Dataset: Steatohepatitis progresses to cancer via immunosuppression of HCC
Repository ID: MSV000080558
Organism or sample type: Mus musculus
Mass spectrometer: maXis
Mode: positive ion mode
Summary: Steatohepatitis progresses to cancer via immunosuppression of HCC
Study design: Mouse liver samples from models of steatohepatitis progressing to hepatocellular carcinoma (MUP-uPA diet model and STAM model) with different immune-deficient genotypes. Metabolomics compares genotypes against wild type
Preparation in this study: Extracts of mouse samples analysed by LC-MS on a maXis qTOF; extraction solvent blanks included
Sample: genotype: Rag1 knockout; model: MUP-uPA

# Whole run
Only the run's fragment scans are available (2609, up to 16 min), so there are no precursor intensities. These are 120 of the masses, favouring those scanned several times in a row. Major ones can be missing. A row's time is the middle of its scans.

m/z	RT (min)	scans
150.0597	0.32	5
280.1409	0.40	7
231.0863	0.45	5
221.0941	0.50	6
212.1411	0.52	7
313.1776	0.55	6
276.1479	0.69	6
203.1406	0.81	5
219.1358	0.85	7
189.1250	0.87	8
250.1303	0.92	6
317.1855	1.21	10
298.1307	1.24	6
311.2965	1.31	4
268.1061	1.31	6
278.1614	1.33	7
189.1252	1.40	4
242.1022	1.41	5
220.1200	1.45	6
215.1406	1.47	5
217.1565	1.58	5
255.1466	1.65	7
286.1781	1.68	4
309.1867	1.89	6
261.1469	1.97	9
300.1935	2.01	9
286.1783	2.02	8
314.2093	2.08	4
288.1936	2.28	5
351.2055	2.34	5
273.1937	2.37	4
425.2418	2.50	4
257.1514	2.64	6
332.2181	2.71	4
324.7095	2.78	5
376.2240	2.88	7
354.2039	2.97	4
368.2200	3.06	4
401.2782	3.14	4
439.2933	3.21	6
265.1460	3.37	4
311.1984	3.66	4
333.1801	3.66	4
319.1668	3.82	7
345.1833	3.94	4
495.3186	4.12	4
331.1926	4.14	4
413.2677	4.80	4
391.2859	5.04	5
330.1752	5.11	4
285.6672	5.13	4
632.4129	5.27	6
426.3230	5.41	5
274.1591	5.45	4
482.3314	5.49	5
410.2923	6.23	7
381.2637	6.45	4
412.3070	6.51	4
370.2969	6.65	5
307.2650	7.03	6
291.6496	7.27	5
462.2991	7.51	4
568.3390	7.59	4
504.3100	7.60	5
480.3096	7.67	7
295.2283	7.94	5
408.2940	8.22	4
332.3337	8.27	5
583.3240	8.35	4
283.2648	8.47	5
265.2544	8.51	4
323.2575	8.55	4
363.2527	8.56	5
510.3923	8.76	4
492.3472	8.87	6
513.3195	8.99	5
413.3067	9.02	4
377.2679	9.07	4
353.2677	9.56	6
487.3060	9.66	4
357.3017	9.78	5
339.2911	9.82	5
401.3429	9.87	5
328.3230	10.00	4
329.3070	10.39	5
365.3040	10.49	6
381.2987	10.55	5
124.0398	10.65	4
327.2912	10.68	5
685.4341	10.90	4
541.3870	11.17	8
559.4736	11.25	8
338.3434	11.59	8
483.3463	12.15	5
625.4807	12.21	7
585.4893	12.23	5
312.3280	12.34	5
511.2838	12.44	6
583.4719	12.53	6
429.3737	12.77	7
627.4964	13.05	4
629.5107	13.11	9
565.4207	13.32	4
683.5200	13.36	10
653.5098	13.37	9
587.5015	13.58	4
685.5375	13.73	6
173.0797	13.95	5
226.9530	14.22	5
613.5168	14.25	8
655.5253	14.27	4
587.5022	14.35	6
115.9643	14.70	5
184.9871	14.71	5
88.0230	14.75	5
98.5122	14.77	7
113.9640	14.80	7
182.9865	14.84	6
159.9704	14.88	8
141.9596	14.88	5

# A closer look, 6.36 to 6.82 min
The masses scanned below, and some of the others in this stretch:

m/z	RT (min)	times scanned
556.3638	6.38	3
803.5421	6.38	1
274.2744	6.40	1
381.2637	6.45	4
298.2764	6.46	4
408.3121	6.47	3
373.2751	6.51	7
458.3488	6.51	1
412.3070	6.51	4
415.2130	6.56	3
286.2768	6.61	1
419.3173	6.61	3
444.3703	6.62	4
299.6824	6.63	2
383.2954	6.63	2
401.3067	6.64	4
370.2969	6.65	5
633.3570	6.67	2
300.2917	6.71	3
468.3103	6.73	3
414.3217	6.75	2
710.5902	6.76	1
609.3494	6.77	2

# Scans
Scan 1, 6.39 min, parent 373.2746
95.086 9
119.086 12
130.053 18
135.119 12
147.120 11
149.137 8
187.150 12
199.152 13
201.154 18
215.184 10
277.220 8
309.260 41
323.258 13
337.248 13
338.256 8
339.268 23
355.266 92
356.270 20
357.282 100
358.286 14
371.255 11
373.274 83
Ion formula C24H37O3+; adduct and structure open.

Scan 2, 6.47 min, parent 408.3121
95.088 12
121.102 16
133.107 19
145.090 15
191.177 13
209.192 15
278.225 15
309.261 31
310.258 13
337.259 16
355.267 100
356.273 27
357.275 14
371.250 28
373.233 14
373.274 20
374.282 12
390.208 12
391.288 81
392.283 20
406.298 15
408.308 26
Ion formula C24H42NO4+; adduct and structure open. (p = 1.00). Class: Steroids and steroid derivatives.
Peaks: 408.308 = precursor; 392.283 = C23H38NO4+ (CH4 lost); 391.288 = C24H39O4+ (NH3 lost); 373.274 = C24H37O3+ (H2O + NH3 lost); 355.267 = C24H35O2+ (2 H2O + NH3 lost); 309.261 = C23H33+; 209.192 = C14H25O+; 121.102 = C9H13+; 95.088 = C7H11+

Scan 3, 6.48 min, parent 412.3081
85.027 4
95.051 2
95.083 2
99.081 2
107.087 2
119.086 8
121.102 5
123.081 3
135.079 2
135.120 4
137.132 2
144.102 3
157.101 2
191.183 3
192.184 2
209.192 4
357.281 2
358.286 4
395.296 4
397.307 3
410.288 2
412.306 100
Best ion formula, uncertain: C23H42NO5+.

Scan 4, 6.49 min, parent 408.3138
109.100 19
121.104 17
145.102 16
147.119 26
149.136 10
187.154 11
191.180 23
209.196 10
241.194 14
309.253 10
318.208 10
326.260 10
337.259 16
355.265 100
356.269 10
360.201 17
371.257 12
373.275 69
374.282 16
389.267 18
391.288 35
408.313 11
Ion C24H42NO4+, likely [M+NH4]+ of C24H38O4; structure open. (p = 0.88). Class: Steroids and steroid derivatives.
Structure candidates for C24H38O4 [M+NH4]+, most likely first: 3a,7k-chenodeoxy-cholic-acid, CC(CCC(=O)O)C1CCC2C3C(=O)CC4CC(O)CCC4(C)C3CCC12C 0.07; 12-Ketolithocholic acid, CC(CCC(=O)O)C1CCC2C3CCC4CC(O)CCC4(C)C3CC(=O)C12C 0.06; 7beta-Hydroxy-12-oxo-5beta-cholan-24-oic Acid, CC(CCC(=O)O)C1CCC2C3C(O)CC4CCCCC4(C)C3CC(=O)C12C 0.04; other 0.83
Peaks: 408.313 = precursor; 391.288 = C24H39O4+ (NH3 lost); 373.275 = C24H37O3+ (H2O + NH3 lost); 355.265 = C24H35O2+ (2 H2O + NH3 lost); 191.180 = C14H23+; 147.119 = C11H15+; 145.102 = C11H13+; 109.100 = C8H13+

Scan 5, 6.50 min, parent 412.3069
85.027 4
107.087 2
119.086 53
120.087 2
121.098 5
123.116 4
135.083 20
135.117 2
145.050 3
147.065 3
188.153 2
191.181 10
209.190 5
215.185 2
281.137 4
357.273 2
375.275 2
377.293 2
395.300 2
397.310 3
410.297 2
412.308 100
Ion formula C23H42NO5+; adduct and structure open. (p = 0.90).
Peaks: 412.308 = precursor; 209.190 = C14H25O+; 191.181 = C14H23+; 147.065 = C6H11O4+; 145.050 = C6H9O4+; 135.083 = C9H11O+; 123.116 = C9H15+; 119.086 = C9H11+; 107.087 = C8H11+

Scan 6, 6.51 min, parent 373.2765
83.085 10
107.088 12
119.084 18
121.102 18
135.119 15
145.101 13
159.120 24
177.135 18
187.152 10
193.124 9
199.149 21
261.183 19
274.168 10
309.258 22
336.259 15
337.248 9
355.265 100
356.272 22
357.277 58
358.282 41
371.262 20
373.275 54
Comes out with scan 4, and the two masses fit one molecule, C24H38O4, as [M+NH4]+ there and [M+H-H2O]+ here. So this ion is probably C24H37O3+.
Peaks: 373.275 = precursor; 355.265 = C24H35O2+ (H2O lost); 309.258 = C23H33+ (CH2O2 + H2O lost); 261.183 = C17H25O2+; 199.149 = C15H19+; 193.124 = C12H17O2+; 145.101 = C11H13+; 135.119 = C10H15+; 121.102 = C9H13+; 107.088 = C8H11+; 83.085 = C6H11+

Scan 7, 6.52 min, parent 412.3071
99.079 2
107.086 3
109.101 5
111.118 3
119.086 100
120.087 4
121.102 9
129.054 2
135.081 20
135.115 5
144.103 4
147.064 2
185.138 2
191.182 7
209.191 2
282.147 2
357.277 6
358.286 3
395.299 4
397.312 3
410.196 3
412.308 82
Ion formula C23H42NO5+; adduct and structure open. (p = 0.90).
Peaks: 412.308 = precursor; 191.182 = C14H23+; 144.103 = C7H14NO2+; 135.081 = C9H11O+; 121.102 = C9H13+; 119.086 = C9H11+; 109.101 = C8H13+

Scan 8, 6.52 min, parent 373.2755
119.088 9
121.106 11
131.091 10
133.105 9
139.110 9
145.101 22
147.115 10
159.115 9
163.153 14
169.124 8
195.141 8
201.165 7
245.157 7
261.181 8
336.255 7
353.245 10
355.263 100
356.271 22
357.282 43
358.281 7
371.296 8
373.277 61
Appears at about the same time as scan 4, and together they fit one molecule, C24H38O4, as [M+NH4]+ there and [M+H-H2O]+ here. That would make the ion C24H37O3+.
Peaks: 373.277 = precursor; 355.263 = C24H35O2+ (H2O lost); 245.157 = C16H21O2+; 201.165 = C15H21+; 195.141 = C12H19O2+; 169.124 = C10H17O2+; 145.101 = C11H13+; 119.088 = C9H11+

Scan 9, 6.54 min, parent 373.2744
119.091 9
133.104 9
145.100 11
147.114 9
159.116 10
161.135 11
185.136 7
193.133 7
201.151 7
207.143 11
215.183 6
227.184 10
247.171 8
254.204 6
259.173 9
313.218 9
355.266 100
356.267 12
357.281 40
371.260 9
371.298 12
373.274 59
Elutes with scan 4, and the two masses fit one molecule, C24H38O4, as [M+NH4]+ there and [M+H-H2O]+ here. That would make the ion C24H37O3+.
Peaks: 373.274 = precursor; 355.266 = C24H35O2+ (H2O lost); 313.218 = C21H29O2+ (C3H8O lost); 259.173 = C17H23O2+; 247.171 = C16H23O2+; 215.183 = C16H23+; 201.151 = C11H21O3+; 161.135 = C12H17+; 159.116 = C12H15+; 133.104 = C10H13+

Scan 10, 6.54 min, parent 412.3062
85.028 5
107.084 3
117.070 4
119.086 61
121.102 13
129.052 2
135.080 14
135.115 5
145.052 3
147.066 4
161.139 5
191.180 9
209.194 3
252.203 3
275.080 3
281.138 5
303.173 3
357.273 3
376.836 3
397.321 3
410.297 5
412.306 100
Ion formula C23H42NO5+; adduct and structure open. (p = 0.90).
Peaks: 412.306 = precursor; 191.180 = C14H23+; 147.066 = C6H11O4+; 145.052 = C6H9O4+; 135.080 = C9H11O+; 121.102 = C9H13+; 119.086 = C9H11+; 117.070 = C9H9+; 85.028 = C4H5O2+

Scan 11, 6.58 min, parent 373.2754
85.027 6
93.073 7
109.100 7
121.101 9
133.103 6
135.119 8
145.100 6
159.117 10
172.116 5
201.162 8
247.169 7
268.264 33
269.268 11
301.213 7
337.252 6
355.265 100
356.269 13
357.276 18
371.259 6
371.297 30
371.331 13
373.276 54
Appears at about the same time as scan 4, and the two masses fit one molecule, C24H38O4, as [M+NH4]+ there and [M+H-H2O]+ here. The ion is then C24H37O3+.

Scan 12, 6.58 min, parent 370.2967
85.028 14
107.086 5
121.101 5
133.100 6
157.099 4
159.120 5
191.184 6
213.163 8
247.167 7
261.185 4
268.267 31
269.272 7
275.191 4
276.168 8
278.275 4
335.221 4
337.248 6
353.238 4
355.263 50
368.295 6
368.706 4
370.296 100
Ion formula C21H40NO4+; adduct and structure open. A better scan would help confirm this.

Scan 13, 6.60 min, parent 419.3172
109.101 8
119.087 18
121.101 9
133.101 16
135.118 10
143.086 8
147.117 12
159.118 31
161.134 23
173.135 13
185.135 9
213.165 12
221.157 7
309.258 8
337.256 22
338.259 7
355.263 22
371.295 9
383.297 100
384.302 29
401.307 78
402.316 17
Ion C26H43O4+, likely [M+H]+ of C26H42O4; structure open. (p = 0.89). Class: Steroids and steroid derivatives.
Peaks: 401.307 = C26H41O3+ (H2O lost); 383.297 = C26H39O2+ (2 H2O lost); 371.295 = C25H39O2+ (CH4O2 lost); 355.263 = C24H35O2+; 337.256 = C24H33O+; 309.258 = C23H33+; 221.157 = C14H21O2+; 213.165 = C16H21+; 185.135 = C14H17+; 173.135 = C13H17+; 161.134 = C12H17+; 159.118 = C12H15+; 147.117 = C11H15+; 143.086 = C11H11+; 135.118 = C10H15+; 133.101 = C10H13+; 121.101 = C9H13+; 119.087 = C9H11+; 109.101 = C8H13+

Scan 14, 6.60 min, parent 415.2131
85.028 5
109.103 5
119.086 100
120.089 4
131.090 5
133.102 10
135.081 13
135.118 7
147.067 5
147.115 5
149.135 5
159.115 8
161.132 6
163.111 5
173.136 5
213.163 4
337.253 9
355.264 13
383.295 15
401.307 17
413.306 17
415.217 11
Best ion formula, uncertain: C24H31O6+. (p = 0.86).
Structure candidates for C24H30O6 [M+H]+, most likely first: Austinoneol, C=C1C2(C)CC3=C(C)C4(C=CC(=O)OC4(C)C)CCC3(C)C1(C(=O)OC)C(=O)C2O 0.19; other 0.81
Peaks: 415.217 = precursor; 213.163 = C16H21+; 163.111 = C11H15O+; 161.132 = C12H17+; 147.067 = C6H11O4+; 135.118 = C10H15+; 135.081 = C9H11O+; 133.102 = C10H13+; 119.086 = C9H11+; 109.103 = C8H13+; 85.028 = C4H5O2+

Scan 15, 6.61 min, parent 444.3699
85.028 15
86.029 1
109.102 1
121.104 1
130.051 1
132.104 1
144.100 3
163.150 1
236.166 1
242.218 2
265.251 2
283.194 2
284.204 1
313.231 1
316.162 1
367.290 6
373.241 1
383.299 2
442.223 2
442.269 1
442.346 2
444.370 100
Ion C25H50NO5+, likely [M+H]+ of C25H49NO5; structure open. (p = 0.75). Class: Fatty Acyls.
Peaks: 444.370 = precursor; 367.290 = C22H39O4+; 236.166 = C14H22NO2+; 163.150 = C12H19+; 132.104 = C6H14NO2+; 130.051 = C5H8NO3+; 121.104 = C9H13+; 109.102 = C8H13+; 85.028 = C4H5O2+

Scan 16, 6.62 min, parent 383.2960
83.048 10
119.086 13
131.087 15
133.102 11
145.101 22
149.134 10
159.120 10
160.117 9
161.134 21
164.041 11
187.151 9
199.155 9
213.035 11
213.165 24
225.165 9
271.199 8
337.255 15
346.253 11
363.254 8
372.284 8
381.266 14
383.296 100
Tentatively the lipid FA 26:7 (C26H38O2, [M+H]+).

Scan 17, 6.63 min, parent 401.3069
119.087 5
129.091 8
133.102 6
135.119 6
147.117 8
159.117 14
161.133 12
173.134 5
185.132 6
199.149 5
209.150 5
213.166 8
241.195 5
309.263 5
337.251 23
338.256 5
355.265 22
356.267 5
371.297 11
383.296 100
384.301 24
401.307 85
Appears at about the same time as scan 13, and together they fit one molecule, C26H42O4, as [M+H]+ there and [M+H-H2O]+ here. Going by this scan only: [M+H-2H2O]+ of C26H44O5; a weak lead is CCOC(=O)CCC(C)C1CCC2C3C(O)C(O)C4CC(O)CCC4(C)C3CCC12C or something close to it. (p = 0.52). Class: Steroids and steroid derivatives.
Structure candidates for C26H44O5 [M+H-2H2O]+, most likely first: CCOC(=O)CCC(C)C1CCC2C3C(O)C(O)C4CC(O)CCC4(C)C3CCC12C 0.40; other 0.60
Peaks: 401.307 = precursor; 383.296 = C26H39O2+ (H2O lost); 371.297 = C25H39O2+ (CH2O lost); 355.265 = C24H35O2+ (C2H6O lost); 337.251 = C24H33O+; 241.195 = C18H25+; 213.166 = C16H21+; 199.149 = C15H19+; 185.132 = C14H17+; 173.134 = C13H17+; 161.133 = C12H17+; 159.117 = C12H15+; 147.117 = C11H15+; 135.119 = C10H15+; 133.102 = C10H13+; 129.091 = C7H13O2+; 119.087 = C9H11+

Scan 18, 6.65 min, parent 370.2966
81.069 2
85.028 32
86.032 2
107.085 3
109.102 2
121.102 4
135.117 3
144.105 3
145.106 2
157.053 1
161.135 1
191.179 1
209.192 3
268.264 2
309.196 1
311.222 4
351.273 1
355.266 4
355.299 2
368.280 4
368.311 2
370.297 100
[M+H]+ of CAR 14:1, C21H39NO4 (rule-based lipid annotation).
Peaks: 370.297 = precursor; 311.222 = C18H31O4+ (C3H9N lost); 268.264 = C17H34NO+; 209.192 = C14H25O+; 191.179 = C14H23+; 161.135 = C12H17+; 135.117 = C10H15+; 121.102 = C9H13+; 109.102 = C8H13+; 107.085 = C8H11+; 85.028 = C4H5O2+; 81.069 = C6H9+

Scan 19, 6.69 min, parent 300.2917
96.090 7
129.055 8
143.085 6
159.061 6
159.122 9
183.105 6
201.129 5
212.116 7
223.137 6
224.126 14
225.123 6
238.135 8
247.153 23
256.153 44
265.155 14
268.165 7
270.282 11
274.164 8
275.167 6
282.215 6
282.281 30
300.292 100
Best ion formula, uncertain: C18H38NO2+.

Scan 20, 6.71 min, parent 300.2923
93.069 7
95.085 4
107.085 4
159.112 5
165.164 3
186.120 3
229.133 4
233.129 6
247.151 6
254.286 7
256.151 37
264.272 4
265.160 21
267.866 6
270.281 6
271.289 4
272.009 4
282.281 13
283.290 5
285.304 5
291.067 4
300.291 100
Best ion formula, uncertain: C18H38NO2+.

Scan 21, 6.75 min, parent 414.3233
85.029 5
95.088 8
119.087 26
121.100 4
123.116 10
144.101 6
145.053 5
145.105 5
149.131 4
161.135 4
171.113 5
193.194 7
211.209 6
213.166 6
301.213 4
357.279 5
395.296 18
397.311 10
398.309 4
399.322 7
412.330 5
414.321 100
Best ion formula, uncertain: C23H44NO5+. A better scan would help confirm this.

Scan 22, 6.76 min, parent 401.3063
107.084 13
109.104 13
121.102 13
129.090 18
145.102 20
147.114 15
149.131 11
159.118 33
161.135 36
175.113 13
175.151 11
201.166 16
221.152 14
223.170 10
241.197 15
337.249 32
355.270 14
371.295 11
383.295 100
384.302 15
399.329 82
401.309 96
Appears at about the same time as scan 13, and together they fit one molecule, C26H42O4, as [M+H]+ there and [M+H-H2O]+ here. The ion is then C26H41O3+.
Structure candidates for C26H40O3 [M+H]+, most likely first: COC(=O)C=CCC(C)C1CCC2C3CC=C4CC(O)CCC4(C)C3CCC12C 0.10; other 0.90
Peaks: 401.309 = precursor; 383.295 = C26H39O2+ (H2O lost); 371.295 = C25H39O2+ (CH2O lost); 241.197 = C18H25+; 223.170 = C14H23O2+; 201.166 = C15H21+; 175.151 = C13H19+; 175.113 = C12H15O+; 161.135 = C12H17+; 159.118 = C12H15+; 145.102 = C11H13+; 129.090 = C7H13O2+; 121.102 = C9H13+

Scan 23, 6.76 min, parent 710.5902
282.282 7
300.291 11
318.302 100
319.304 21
Ranked ion formulas (unconfirmed): C42H80NO7+ 0.33. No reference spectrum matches.

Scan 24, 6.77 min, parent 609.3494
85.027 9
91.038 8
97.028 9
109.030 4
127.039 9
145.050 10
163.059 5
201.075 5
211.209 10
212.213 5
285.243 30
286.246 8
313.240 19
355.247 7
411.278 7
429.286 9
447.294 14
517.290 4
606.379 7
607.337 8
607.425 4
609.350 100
Best ion formula, uncertain: C29H53O13+. (p = 0.59).
Peaks: 609.350 = precursor; 517.290 = C22H45O13+ (C7H8 lost); 447.294 = C23H43O8+; 429.286 = C23H41O7+; 411.278 = C23H39O6+; 355.247 = C20H35O5+; 313.240 = C18H33O4+; 285.243 = C17H33O3+; 211.209 = C14H27O+; 201.075 = C9H13O5+; 163.059 = C6H11O5+; 145.050 = C6H9O4+; 127.039 = C6H7O3+; 109.030 = C6H5O2+; 97.028 = C5H5O2+; 91.038 = C3H7O3+

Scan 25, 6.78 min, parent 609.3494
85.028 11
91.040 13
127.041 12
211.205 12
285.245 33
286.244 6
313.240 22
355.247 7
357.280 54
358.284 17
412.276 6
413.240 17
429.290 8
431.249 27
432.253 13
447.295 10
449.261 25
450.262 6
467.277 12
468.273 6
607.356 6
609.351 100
Mass differences fit C6H10O5 to 447.295, C6H12O6 to 429.290, C12H20O10 to 285.245. No formula scored well. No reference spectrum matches.

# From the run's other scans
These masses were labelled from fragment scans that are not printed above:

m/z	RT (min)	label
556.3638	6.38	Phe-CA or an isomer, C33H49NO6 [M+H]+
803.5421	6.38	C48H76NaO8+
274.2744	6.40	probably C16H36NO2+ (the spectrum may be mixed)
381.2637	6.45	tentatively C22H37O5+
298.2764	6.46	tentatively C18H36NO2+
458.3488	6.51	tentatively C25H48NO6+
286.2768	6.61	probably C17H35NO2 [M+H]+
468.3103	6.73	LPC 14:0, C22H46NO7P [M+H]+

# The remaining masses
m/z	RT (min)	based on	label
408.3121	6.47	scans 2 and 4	probably C24H38O4 [M+NH4]+
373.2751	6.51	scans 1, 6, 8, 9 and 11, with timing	probably [M+H-H2O]+ of the molecule that gives 408.3121 (C24H38O4)
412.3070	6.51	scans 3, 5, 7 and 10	tentatively C23H42NO5+
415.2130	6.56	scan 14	tentatively C24H31O6+
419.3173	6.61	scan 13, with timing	probably [M+H-H2O]+ of the molecule that gives 401.3067 (C26H44O5)
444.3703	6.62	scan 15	probably C25H49NO5 [M+H]+
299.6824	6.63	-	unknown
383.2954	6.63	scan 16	tentatively FA 26:7, C26H38O2 [M+H]+
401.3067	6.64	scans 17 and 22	tentatively CCOC(=O)CCC(C)C1CCC2C3C(O)C(O)C4CC(O)CCC4(C)C3CCC12C or an isomer, C26H44O5 [M+H-2H2O]+
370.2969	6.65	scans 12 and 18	CAR 14:1, C21H39NO4 [M+H]+
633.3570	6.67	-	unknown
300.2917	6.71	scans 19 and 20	tentatively C18H38NO2+
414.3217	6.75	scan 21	tentatively C23H44NO5+
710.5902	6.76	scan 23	unknown
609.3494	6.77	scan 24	tentatively C29H53O13+

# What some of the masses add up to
- At 6.47 min, 2 masses probably come from one molecule, C24H38O4: 408.3121 [M+NH4]+ and 373.2751 [M+H-H2O]+.
- At 6.64 min, 2 masses probably come from one molecule, tentatively CCOC(=O)CCC(C)C1CCC2C3C(O)C(O)C4CC(O)CCC4(C)C3CCC12C or an isomer (C26H44O5): 401.3067 [M+H-2H2O]+ and 419.3173 [M+H-H2O]+.